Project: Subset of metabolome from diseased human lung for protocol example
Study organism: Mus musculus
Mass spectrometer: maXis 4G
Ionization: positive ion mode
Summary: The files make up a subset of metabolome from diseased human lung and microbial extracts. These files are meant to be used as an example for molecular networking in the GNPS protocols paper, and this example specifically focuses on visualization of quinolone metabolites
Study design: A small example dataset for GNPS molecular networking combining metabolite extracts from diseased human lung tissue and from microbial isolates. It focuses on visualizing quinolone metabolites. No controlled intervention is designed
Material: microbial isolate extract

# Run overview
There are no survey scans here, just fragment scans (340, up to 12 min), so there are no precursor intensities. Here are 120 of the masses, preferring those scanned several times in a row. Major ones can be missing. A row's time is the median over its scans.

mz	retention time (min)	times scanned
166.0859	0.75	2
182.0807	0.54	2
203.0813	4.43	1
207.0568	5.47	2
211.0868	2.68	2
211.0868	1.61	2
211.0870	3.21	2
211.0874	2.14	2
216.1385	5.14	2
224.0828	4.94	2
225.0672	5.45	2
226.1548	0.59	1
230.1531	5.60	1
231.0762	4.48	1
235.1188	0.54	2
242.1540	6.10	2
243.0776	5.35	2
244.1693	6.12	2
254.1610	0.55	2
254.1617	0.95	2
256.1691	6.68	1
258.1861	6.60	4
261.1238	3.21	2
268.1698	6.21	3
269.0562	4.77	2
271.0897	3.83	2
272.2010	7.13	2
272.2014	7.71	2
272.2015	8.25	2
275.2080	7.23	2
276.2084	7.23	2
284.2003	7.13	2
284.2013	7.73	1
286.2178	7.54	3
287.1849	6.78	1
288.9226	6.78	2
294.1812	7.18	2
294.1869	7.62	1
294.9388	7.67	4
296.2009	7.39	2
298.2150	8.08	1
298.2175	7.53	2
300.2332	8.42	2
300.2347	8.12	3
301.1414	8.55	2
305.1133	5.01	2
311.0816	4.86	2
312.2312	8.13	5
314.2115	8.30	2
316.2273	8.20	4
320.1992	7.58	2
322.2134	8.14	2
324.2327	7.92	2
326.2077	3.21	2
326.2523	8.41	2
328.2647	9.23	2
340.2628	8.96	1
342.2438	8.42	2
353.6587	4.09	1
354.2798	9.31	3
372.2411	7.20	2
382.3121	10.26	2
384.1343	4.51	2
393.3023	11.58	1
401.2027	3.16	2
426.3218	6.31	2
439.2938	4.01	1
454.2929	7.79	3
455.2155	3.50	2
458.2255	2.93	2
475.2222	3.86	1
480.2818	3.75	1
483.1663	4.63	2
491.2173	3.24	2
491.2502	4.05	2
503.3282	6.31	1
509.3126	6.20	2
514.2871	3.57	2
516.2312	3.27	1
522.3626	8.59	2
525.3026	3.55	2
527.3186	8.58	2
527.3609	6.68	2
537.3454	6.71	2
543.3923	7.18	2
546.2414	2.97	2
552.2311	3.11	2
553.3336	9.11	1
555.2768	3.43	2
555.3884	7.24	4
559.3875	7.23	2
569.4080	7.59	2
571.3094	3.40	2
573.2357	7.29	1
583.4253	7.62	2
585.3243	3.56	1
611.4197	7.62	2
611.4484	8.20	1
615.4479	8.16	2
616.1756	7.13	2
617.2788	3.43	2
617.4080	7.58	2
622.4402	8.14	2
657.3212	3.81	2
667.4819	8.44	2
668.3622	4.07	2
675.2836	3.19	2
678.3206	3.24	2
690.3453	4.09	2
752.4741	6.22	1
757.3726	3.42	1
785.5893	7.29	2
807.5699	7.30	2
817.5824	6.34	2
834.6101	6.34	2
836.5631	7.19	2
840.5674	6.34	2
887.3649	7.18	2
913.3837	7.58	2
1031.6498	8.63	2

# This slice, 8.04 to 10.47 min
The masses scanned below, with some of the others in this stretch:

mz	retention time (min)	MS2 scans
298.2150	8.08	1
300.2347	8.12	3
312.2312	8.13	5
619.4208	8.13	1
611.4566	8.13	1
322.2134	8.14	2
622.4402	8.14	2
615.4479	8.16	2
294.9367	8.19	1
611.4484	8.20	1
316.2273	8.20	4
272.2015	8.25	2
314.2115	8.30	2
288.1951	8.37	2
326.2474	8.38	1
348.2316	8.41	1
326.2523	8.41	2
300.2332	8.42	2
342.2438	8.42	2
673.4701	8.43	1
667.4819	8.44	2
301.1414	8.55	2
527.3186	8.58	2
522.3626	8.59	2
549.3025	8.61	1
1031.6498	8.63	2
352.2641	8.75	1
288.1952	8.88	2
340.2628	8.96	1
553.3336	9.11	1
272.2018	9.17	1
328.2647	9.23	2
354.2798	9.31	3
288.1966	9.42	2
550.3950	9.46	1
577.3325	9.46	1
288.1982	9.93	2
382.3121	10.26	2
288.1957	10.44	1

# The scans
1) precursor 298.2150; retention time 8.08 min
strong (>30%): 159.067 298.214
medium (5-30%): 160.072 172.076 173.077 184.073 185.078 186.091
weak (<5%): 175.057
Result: Ion formula probably C20H28NO+. This ion alone may not settle the call. Estimated probability 0.64.
Peaks:
- 172.076 C11H10NO+ (C9H18 lost)
- 186.091 C12H12NO+ (C8H16 lost)
- 298.214 precursor

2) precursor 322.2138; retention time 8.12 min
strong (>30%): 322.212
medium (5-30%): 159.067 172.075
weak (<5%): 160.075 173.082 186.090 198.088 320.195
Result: Tentatively 2-Undecyl-4(1H)-quinolinone, CCCCCCCCCCCc1cc(=O)c2ccccc2[nH]1 or a related isomer (C20H29NO, [M+Na]+). Estimated probability 0.61.
Peaks:
- 160.075 C10H10NO+ (C10H19Na lost)
- 172.075 C11H10NO+ (C9H19Na lost)
- 198.088 C11H13NNaO+ (C9H16 lost)
- 322.212 precursor

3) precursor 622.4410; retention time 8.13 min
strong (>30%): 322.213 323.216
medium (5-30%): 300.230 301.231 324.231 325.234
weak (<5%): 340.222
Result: Formula candidates: C32H65NO8P+ 0.19. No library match.

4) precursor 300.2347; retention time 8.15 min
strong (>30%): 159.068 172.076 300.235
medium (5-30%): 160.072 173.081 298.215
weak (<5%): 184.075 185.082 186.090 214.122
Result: Formula candidates: C20H30NO+ 0.57. If right, neutral C20H29NO, [M+H]+. Under C20H30NO+: fragments: 214.122 C14H16NO+, 186.090 C12H12NO+, 172.076 C11H10NO+. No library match.

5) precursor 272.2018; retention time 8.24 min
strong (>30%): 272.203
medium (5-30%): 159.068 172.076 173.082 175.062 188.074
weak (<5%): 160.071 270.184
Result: [M+H]+ of C18H25NO; probably 2-Nonylquinolin-4(1h)-One, CCCCCCCCCc1cc(=O)c2ccccc2[nH]1 or a near isomer. Estimated probability 0.78. Class: Quinolines and derivatives.
Peaks:
- 172.076 C11H10NO+ (C7H16 lost)
- 272.203 precursor
Structure candidates for C18H25NO [M+H]+, most likely first:
- 2-Nonylquinolin-4(1h)-One, CCCCCCCCCc1cc(=O)c2ccccc2[nH]1: 0.30
- 3-methyl-2-octyl-1H-quinolin-4-one, CCCCCCCCc1[nH]c2ccccc2c(=O)c1C: 0.04
- something else: 0.66

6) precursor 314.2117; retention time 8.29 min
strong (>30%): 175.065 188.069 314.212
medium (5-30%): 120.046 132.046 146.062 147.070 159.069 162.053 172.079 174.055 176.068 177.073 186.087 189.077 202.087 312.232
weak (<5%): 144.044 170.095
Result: Ion formula C20H28NO2+; adduct and structure open. This scan alone may not settle the call.

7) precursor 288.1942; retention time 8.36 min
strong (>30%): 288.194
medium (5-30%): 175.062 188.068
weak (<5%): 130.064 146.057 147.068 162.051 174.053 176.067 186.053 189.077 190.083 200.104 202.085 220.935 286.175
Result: Ion formula C18H26NO2+; adduct and structure open. Estimated probability 1.00. Class: Quinolines and derivatives.
Peaks:
- 130.064 C9H8N+ (C9H18O2 lost)
- 188.068 C11H10NO2+ (C7H16 lost)
- 202.085 C12H12NO2+ (C6H14 lost)
- 288.194 precursor

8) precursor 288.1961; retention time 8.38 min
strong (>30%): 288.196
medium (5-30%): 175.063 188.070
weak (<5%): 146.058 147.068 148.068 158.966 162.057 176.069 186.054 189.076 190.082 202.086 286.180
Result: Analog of 2-heptyl-3-hydroxy-4(1H)-Quinolone (CCCCCCCc1[nH]c2ccccc2c(=O)c1O); mass difference +28.0313, +C2H4. 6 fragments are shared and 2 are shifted. Likely C18H25NO2, observed as [M+H]+. The link is tentative.
Peaks:
- 146.058 C9H8NO+ (C9H18O lost)
- 188.070 C11H10NO2+ (C7H16 lost)
- 202.086 C12H12NO2+ (C6H14 lost)
- 288.196 precursor

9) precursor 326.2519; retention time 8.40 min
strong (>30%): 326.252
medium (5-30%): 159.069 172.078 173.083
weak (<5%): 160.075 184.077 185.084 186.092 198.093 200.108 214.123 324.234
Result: Formula candidates: C19H36NOS+ 0.22. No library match.

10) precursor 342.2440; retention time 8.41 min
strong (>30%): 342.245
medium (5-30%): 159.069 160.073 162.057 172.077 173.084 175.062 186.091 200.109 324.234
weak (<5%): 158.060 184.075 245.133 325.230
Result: C22H32NO2+; most likely C22H31NO2 as [M+H]+. No structure assigned. Estimated probability 0.95. Class: Quinolines and derivatives.
Peaks:
- 158.060 C10H8NO+ (C12H24O lost)
- 172.077 C11H10NO+ (C11H22O lost)
- 184.075 C12H10NO+ (C10H22O lost)
- 186.091 C12H12NO+ (C10H20O lost)
- 324.234 C22H30NO+ (H2O lost)
- 342.245 precursor

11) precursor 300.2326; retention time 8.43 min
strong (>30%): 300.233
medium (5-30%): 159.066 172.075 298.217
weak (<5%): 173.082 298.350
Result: C20H30NO+; most likely C20H29NO as [M+H]+. No structure assigned. Estimated probability 0.98. Class: Quinolines and derivatives.
Peaks:
- 172.075 C11H10NO+ (C9H20 lost)
- 300.233 precursor
Structure candidates for C20H29NO [M+H]+, most likely first:
- 2-Undecyl-4(1H)-quinolinone, CCCCCCCCCCCc1cc(=O)c2ccccc2[nH]1: 0.43
- something else: 0.57

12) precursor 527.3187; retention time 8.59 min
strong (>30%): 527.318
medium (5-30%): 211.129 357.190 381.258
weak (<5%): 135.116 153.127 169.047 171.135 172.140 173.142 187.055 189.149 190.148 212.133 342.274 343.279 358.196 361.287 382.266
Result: [M+Na]+ of C26H48O9; probably Rha-C10-C10, CCCCCCCC(CC(=O)O)OC(=O)CC(CCCCCCC)OC1OC(C)C(O)C(O)C1O or a near isomer. Estimated probability 0.78. Class: Fatty Acyls.
Peaks:
- 153.127 C10H17O+
- 169.047 C6H10NaO4+
- 189.149 C10H21O3+
- 211.129 C10H20NaO3+
- 381.258 C20H38NaO5+ (C6H10O4 lost)
- 527.318 precursor

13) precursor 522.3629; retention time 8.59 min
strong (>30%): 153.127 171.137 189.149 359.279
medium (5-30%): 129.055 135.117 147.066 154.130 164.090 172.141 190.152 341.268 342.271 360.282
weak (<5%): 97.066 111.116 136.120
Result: Comes out with scan 12, and together they fit one molecule, C26H48O9, as [M+Na]+ there and [M+NH4]+ here. That would make the ion C26H52NO9+.
Peaks:
- 129.055 C6H9O3+
- 135.117 C10H15+
- 147.066 C6H11O4+
- 153.127 C10H17O+
- 164.090 C6H14NO4+
- 171.137 C10H19O2+
- 189.149 C10H21O3+
- 341.268 C20H37O4+ (C6H15NO5 lost)
- 359.279 C20H39O5+ (C6H13NO4 lost)

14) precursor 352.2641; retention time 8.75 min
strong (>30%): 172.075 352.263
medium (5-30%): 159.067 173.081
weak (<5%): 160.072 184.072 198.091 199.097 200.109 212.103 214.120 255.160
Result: Tentatively 2-pentadeca-6,9-dienyl-1H-quinolin-4-one, CCCCCC=CCC=CCCCCCc1cc(=O)c2ccccc2[nH]1 or a related isomer (C24H33NO, [M+H]+). Estimated probability 0.56. Class: Quinolines and derivatives.
Peaks:
- 172.075 C11H10NO+ (C13H24 lost)
- 198.091 C13H12NO+ (C11H22 lost)
- 214.120 C14H16NO+ (C10H18 lost)
- 352.263 precursor

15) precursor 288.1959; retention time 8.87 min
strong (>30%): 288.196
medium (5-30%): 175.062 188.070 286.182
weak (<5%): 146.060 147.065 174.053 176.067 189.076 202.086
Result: Ion formula C18H26NO2+; adduct and structure open. Estimated probability 0.99. Class: Quinolines and derivatives.
Peaks:
- 146.060 C9H8NO+ (C9H18O lost)
- 174.053 C10H8NO2+ (C8H18 lost)
- 188.070 C11H10NO2+ (C7H16 lost)
- 202.086 C12H12NO2+ (C6H14 lost)
- 288.196 precursor

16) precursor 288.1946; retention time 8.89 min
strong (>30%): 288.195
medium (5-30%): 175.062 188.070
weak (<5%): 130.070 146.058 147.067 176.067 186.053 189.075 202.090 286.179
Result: Ion formula C18H26NO2+; adduct and structure open. Estimated probability 1.00. Class: Quinolines and derivatives.
Peaks:
- 188.070 C11H10NO2+ (C7H16 lost)
- 288.195 precursor

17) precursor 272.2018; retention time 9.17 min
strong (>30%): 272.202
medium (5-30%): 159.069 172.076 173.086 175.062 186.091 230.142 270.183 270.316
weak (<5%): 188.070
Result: C18H26NO+; most likely C18H25NO as [M+H]+. No structure assigned.

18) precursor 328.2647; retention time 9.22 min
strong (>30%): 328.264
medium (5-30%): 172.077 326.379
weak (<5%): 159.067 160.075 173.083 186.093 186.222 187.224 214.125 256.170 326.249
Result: Ion formula C22H34NO+; adduct and structure open.

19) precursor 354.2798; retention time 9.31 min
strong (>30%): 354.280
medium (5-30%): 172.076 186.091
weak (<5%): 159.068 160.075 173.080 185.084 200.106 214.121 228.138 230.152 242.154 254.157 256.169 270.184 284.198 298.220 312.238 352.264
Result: C24H36NO+; most likely C24H35NO as [M+H]+. No structure assigned. Estimated probability 0.97. Class: Quinolines and derivatives.
Peaks:
- 172.076 C11H10NO+ (C13H26 lost)
- 186.091 C12H12NO+ (C12H24 lost)
- 200.106 C13H14NO+ (C11H22 lost)
- 214.121 C14H16NO+ (C10H20 lost)
- 228.138 C15H18NO+ (C9H18 lost)
- 256.169 C17H22NO+ (C7H14 lost)
- 270.184 C18H24NO+ (C6H12 lost)
- 284.198 C19H26NO+ (C5H10 lost)
- 354.280 precursor
Structure candidates for C24H35NO [M+H]+, most likely first:
- CCCCCCCCC=CCCCCCc1cc(=O)c2ccccc2[nH]1 (in silico): 0.12
- something else: 0.88

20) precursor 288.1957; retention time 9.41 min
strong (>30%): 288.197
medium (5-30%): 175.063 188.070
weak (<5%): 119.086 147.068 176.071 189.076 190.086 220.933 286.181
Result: Ion formula C18H26NO2+; adduct and structure open. Estimated probability 1.00. Class: Quinolines and derivatives.
Peaks:
- 119.086 C9H11+ (C9H15NO2 lost)
- 176.071 C10H10NO2+ (C8H16 lost)
- 188.070 C11H10NO2+ (C7H16 lost)
- 190.086 C11H12NO2+ (C7H14 lost)
- 288.197 precursor

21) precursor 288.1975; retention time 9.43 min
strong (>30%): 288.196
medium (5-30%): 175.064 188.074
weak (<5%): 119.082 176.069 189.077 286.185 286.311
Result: Ion formula C18H26NO2+; adduct and structure open. Estimated probability 1.00. Class: Quinolines and derivatives.

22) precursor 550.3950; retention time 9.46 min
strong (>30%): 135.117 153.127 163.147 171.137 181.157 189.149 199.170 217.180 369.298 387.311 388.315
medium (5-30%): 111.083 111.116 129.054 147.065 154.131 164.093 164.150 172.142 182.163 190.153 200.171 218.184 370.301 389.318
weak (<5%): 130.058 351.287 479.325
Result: Tentatively CCCCCCCCCCCC(CC(=O)OC(CCCCC)CC(=O)O)OC1OC(C)C(O)C(O)C1O or a related isomer (C28H52O9, [M+NH4]+). Estimated probability 0.52. Class: Fatty Acyls.
Peaks:
- 111.116 C8H15+
- 129.054 C6H9O3+
- 135.117 C10H15+
- 147.065 C6H11O4+
- 153.127 C10H17O+
- 163.147 C12H19+
- 171.137 C10H19O2+
- 181.157 C12H21O+
- 189.149 C10H21O3+
- 199.170 C12H23O2+
- 217.180 C12H25O3+
- 369.298 C22H41O4+ (C6H15NO5 lost)
- 387.311 C22H43O5+ (C6H13NO4 lost)

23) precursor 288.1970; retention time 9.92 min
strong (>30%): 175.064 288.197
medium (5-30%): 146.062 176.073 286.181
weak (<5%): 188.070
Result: Ion formula C18H26NO2+; adduct and structure open. Estimated probability 0.98. Class: Quinolines and derivatives.
Peaks:
- 188.070 C11H10NO2+ (C7H16 lost)
- 288.197 precursor

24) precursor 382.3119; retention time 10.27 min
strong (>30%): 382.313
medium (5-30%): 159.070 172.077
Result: Ion formula C26H40NO+; adduct and structure open. This scan alone may not settle the call.

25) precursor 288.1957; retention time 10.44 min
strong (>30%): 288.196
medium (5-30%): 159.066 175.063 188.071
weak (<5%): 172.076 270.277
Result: Ion formula C18H26NO2+; adduct and structure open. Estimated probability 0.95. Class: Quinolines and derivatives.
Peaks:
- 172.076 C11H10NO+ (C7H16O lost)
- 188.071 C11H10NO2+ (C7H16 lost)
- 288.196 precursor

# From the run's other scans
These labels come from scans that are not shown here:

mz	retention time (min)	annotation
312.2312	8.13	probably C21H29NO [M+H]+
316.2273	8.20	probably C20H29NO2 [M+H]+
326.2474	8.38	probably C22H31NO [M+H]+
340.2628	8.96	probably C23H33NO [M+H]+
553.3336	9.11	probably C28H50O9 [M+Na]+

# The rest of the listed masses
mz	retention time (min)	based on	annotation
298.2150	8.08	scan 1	tentatively C20H28NO+
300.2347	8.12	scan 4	no label
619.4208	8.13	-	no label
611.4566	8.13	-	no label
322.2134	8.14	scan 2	tentatively 2-Undecyl-4(1H)-quinolinone or an isomer, C20H29NO [M+Na]+
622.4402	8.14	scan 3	no label
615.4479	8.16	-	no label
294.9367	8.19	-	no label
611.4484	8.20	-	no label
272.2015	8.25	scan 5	likely 2-Nonylquinolin-4(1h)-One or an isomer, C18H25NO [M+H]+
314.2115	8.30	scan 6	probably C20H28NO2+
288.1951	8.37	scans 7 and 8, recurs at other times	probably C18H25NO2 [M+H]+ (perhaps background, or a peak's tail)
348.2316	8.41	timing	probably [M+Na]+ of the molecule that gives 326.2474 (C22H31NO)
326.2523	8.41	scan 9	no label
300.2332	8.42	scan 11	probably C20H29NO [M+H]+
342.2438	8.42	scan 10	probably C22H31NO2 [M+H]+
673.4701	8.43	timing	probably [2M+Na]+ of the molecule that gives 326.2474 (C22H31NO)
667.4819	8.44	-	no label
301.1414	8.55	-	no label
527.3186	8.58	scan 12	likely Rha-C10-C10 or an isomer, C26H48O9 [M+Na]+
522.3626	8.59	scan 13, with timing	probably [M+NH4]+ of the molecule that gives 527.3186 (likely Rha-C10-C10 or an isomer)
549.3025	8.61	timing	probably [M+2Na-H]+ of the molecule that gives 527.3186 (likely Rha-C10-C10 or an isomer)
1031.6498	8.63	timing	probably [2M+Na]+ of the molecule that gives 527.3186 (likely Rha-C10-C10 or an isomer)
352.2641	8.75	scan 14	tentatively 2-pentadeca-6,9-dienyl-1H-quinolin-4-one or an isomer, C24H33NO [M+H]+
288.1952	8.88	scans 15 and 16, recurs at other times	C18H26NO2+ (perhaps background, or a peak's tail)
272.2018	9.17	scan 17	probably C18H25NO [M+H]+
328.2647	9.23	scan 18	probably C22H34NO+
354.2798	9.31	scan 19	probably C24H35NO [M+H]+
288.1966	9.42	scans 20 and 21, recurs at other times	C18H26NO2+ (perhaps background, or a peak's tail)
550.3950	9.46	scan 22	tentatively CCCCCCCCCCCC(CC(=O)OC(CCCCC)CC(=O)O)OC1OC(C)C(O)C(O)C1O or an isomer, C28H52O9 [M+NH4]+
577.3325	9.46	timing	probably [M+2Na-H]+ of the molecule that gives 550.3950 (C28H52O9)
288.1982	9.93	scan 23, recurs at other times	C18H26NO2+ (perhaps background, or a peak's tail)
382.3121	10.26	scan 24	probably C26H40NO+
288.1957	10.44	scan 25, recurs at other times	C18H26NO2+ (perhaps background, or a peak's tail)

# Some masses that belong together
- At 8.38 min, 3 masses probably come from one molecule, C22H31NO: 326.2474 [M+H]+, 348.2316 [M+Na]+ and 673.4701 [2M+Na]+.
- At 8.58 min, 4 masses probably come from one molecule, likely Rha-C10-C10 or an isomer (C26H48O9): 527.3186 [M+Na]+, 522.3626 [M+NH4]+, 549.3025 [M+2Na-H]+ and 1031.6498 [2M+Na]+.
- At 9.46 min, 2 masses probably come from one molecule, tentatively CCCCCCCCCCCC(CC(=O)OC(CCCCC)CC(=O)O)OC1OC(C)C(O)C(O)C1O or an isomer (C28H52O9): 550.3950 [M+NH4]+ and 577.3325 [M+2Na-H]+.